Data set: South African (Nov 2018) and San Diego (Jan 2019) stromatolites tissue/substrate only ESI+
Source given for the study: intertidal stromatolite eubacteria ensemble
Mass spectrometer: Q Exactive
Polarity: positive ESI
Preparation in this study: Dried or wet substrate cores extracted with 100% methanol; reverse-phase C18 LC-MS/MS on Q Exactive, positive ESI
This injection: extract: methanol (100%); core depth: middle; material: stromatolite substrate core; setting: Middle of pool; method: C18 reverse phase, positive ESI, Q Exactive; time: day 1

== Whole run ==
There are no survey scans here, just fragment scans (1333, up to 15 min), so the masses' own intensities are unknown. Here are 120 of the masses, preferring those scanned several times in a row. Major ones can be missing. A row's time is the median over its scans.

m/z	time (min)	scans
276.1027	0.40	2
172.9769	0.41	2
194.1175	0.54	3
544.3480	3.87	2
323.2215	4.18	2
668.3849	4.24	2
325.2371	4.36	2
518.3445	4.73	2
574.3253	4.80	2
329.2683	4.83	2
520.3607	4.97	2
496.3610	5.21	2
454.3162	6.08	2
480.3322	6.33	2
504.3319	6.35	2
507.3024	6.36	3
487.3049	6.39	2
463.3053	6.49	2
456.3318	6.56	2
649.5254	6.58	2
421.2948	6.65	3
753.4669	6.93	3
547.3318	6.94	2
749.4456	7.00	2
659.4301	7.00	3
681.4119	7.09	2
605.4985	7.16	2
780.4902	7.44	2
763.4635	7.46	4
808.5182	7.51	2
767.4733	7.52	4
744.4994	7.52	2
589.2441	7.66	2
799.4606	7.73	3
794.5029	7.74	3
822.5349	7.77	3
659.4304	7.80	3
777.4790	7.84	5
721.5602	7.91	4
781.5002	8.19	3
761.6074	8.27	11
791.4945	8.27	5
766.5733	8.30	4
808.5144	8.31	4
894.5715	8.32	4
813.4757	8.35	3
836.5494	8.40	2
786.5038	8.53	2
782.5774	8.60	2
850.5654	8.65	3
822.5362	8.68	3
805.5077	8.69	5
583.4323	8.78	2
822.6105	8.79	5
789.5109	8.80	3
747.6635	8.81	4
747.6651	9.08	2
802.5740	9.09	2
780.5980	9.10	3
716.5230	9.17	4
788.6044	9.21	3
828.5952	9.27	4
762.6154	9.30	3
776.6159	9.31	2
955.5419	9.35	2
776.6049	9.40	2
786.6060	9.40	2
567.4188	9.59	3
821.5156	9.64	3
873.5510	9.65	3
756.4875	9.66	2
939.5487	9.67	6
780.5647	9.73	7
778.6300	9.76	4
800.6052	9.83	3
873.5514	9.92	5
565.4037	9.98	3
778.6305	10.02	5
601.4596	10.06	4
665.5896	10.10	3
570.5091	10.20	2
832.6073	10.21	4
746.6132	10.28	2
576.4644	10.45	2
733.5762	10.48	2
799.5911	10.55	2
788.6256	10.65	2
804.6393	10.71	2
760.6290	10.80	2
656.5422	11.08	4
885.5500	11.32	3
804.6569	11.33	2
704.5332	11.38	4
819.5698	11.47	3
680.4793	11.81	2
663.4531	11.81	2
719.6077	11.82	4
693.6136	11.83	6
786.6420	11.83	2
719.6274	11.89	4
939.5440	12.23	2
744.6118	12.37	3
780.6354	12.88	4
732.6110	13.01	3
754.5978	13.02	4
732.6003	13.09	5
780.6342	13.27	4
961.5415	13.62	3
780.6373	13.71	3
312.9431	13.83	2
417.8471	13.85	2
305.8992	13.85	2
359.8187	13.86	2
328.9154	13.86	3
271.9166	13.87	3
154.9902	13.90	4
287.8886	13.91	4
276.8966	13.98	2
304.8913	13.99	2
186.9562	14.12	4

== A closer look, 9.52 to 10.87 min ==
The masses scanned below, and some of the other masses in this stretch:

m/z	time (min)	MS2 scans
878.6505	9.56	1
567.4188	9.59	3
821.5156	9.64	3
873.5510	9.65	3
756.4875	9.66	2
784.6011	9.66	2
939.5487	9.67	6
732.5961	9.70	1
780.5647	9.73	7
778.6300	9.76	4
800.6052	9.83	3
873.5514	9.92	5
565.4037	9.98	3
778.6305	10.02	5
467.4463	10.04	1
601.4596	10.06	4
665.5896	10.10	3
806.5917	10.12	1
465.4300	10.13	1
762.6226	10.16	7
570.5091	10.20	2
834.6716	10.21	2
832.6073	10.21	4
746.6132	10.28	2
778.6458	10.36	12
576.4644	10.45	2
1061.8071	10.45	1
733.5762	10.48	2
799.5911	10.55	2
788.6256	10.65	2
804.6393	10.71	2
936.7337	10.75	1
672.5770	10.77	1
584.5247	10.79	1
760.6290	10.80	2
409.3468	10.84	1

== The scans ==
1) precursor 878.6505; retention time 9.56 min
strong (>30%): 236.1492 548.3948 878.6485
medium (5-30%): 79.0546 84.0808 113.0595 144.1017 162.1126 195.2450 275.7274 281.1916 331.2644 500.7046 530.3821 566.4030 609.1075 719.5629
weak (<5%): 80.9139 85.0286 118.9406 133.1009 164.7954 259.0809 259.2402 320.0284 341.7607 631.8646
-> Small ions: 162.1126 C7H16NO3+, 84.0808 C5H10N+, 79.0546 C6H7+.

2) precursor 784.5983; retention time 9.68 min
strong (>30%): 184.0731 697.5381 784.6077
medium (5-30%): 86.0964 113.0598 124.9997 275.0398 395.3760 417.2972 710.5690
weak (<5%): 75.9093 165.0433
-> Small ions: 113.0598 C6H9O2+, 86.0964 C5H12N+.

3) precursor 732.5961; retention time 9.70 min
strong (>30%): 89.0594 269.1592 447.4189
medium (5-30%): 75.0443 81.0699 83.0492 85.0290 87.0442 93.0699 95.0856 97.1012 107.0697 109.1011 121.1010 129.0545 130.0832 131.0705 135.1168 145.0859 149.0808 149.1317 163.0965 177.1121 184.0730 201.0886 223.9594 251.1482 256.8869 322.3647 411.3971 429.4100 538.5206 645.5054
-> Small ions: 149.1317 C11H17+, 145.0859 C7H13O3+, 135.1168 C10H15+, 131.0705 C6H11O3+, 129.0545 C6H9O3+, 121.1010 C9H13+, 109.1011 C8H13+, 107.0697 C4H11O3+, 97.1012 C7H13+, 95.0856 C7H11+, 93.0699 C7H9+, 89.0594 C4H9O2+, 87.0442 C4H7O2+, 85.0290 C4H5O2+, 83.0492 C5H7O+, 81.0699 C6H9+, 75.0443 C3H7O2+.

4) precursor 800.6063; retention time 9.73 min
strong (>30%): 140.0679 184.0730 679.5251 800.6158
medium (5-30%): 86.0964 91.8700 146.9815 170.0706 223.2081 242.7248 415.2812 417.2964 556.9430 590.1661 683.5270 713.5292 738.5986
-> Small ions: 170.0706 C10H8N3+, 86.0964 C5H12N+.

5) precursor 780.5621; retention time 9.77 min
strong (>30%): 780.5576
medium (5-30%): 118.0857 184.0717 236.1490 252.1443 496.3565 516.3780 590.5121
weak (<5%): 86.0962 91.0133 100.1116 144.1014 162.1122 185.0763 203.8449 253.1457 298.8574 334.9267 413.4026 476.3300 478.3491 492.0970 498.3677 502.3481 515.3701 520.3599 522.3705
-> Small ions: 118.0857 C5H12NO2+, 100.1116 C6H14N+, 86.0962 C5H12N+.

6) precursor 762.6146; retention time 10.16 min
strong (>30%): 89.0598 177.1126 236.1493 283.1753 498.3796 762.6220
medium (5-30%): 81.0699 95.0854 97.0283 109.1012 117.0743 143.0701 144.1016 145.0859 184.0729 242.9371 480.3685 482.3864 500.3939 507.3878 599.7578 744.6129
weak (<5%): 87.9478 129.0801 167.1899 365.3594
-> Small ions: 145.0859 C7H13O3+, 109.1012 C8H13+, 97.0283 C5H5O2+, 95.0854 C7H11+, 89.0598 C4H9O2+, 81.0699 C6H9+.

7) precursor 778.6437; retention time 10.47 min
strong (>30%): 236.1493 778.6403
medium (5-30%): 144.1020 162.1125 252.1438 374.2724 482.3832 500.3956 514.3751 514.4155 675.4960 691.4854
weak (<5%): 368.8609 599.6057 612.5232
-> Small ions: 162.1125 C7H16NO3+, 144.1020 C7H14NO2+.

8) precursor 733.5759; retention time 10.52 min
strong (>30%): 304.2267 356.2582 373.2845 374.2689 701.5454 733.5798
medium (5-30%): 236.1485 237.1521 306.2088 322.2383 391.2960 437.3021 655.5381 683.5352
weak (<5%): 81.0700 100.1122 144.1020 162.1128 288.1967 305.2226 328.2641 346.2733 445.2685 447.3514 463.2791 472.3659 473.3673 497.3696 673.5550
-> Small ions: 162.1128 C7H16NO3+, 144.1020 C7H14NO2+, 100.1122 C6H14N+.

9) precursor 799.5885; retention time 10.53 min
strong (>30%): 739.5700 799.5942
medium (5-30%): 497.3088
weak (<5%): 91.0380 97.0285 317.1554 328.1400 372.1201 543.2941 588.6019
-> Neutral losses: C2H4O2 to 739.5700. Small ions: 97.0285 C5H5O2+.

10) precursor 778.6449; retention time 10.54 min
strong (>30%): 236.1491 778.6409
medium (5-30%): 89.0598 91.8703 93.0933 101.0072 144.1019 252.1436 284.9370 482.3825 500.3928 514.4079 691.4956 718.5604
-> Small ions: 144.1019 C7H14NO2+, 89.0598 C4H9O2+.

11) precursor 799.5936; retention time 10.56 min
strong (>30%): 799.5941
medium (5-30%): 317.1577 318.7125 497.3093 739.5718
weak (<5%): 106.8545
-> Ion formula probably C45H83O11+. (p = 0.52).
Peaks:
- 497.3093 C27H45O8+
- 739.5718 C43H79O9+
- 799.5941 precursor

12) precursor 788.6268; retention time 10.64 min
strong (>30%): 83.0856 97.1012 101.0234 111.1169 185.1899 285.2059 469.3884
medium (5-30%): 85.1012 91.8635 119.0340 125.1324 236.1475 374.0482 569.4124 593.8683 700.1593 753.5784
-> Small ions: 125.1324 C9H17+, 111.1169 C8H15+, 101.0234 C4H5O3+, 97.1012 C7H13+, 85.1012 C6H13+, 83.0856 C6H11+.

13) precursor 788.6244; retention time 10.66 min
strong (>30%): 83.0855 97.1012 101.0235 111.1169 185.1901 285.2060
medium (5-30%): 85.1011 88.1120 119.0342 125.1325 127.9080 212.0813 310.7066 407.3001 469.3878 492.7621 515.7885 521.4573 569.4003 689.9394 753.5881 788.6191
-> Neutral losses: H2O + NH3 to 753.5881. Small ions: 125.1325 C9H17+, 111.1169 C8H15+, 101.0235 C4H5O3+, 97.1012 C7H13+, 88.1120 C5H14N+, 85.1011 C6H13+, 83.0855 C6H11+.

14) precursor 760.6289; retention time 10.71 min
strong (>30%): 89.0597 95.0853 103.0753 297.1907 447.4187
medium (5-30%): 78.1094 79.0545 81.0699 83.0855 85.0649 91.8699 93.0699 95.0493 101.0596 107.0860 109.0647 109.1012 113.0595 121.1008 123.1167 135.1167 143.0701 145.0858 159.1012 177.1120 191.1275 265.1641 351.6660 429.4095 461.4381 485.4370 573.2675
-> Ion formula probably C43H86NO9+. (p = 0.63).
Peaks:
- 79.0545 C6H7+
- 81.0699 C6H9+
- 83.0855 C6H11+
- 85.0649 C5H9O+
- 93.0699 C7H9+
- 95.0493 C6H7O+
- 95.0853 C7H11+
- 101.0596 C5H9O2+
- 103.0753 C5H11O2+
- 107.0860 C8H11+
- 109.0647 C7H9O+
- 109.1012 C8H13+
- 113.0595 C6H9O2+
- 121.1008 C9H13+
- 123.1167 C9H15+
- 135.1167 C10H15+
- 143.0701 C7H11O3+
- 145.0858 C7H13O3+
- 159.1012 C8H15O3+
- 191.1275 C9H19O4+
- 265.1641 C12H25O6+
- 297.1907 C13H29O7+

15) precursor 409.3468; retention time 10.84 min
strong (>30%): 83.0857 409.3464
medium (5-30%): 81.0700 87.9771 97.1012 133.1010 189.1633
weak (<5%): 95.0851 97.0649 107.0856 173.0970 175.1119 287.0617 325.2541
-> Ion C29H45O+, likely [M+H]+ of C29H44O; structure open. (p = 0.81). Likely class: Steroids and steroid derivatives.
Peaks:
- 81.0700 C6H9+
- 83.0857 C6H11+
- 95.0851 C7H11+
- 97.0649 C6H9O+
- 97.1012 C7H13+
- 107.0856 C8H11+
- 133.1010 C10H13+
- 173.0970 C12H13O+
- 175.1119 C12H15O+
- 189.1633 C14H21+
- 325.2541 C23H33O+
- 409.3464 precursor
Chance of each structure for C29H44O [M+H]+:
- CCC(C=CC(C)C1CCC2C3CC(=O)C4=CC=CCC4(C)C3CCC12C)C(C)C 18%
- CCC(C=CC(C)C1CCC2C3C=CC4=CC(=O)CCC4(C)C3CCC12C)C(C)C (in silico) 14%
- CCC(C=CC(C)C1CCC2C3CCC4=CC=CC(=O)C4(C)C3CCC12C)C(C)C 9%
- not listed 59%

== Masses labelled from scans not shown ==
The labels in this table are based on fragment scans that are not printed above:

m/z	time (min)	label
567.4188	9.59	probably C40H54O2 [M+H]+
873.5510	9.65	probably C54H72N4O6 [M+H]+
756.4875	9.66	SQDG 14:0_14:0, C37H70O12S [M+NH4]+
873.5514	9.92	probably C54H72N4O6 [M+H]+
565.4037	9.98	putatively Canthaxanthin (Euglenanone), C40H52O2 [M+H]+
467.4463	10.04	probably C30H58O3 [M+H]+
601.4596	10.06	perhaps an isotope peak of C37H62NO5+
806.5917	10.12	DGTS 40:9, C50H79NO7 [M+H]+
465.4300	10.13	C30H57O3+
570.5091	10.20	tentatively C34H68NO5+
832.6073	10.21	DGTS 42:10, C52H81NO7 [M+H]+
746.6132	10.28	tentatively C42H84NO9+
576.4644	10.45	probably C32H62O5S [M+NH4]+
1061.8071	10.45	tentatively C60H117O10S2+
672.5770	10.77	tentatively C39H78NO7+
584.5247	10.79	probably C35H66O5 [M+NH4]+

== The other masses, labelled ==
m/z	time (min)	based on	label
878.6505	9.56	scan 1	unknown
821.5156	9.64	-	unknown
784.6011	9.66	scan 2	unknown
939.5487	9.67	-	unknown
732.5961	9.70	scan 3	unknown
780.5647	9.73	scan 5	unknown
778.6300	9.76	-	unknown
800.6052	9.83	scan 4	unknown
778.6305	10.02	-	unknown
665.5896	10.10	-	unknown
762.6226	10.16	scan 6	unknown
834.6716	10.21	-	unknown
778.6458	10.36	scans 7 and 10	unknown
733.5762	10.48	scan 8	unknown
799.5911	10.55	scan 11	tentatively C45H83O11+
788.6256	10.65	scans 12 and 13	unknown
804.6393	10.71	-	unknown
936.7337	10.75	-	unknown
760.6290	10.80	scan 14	tentatively C43H86NO9+
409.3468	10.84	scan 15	probably C29H44O [M+H]+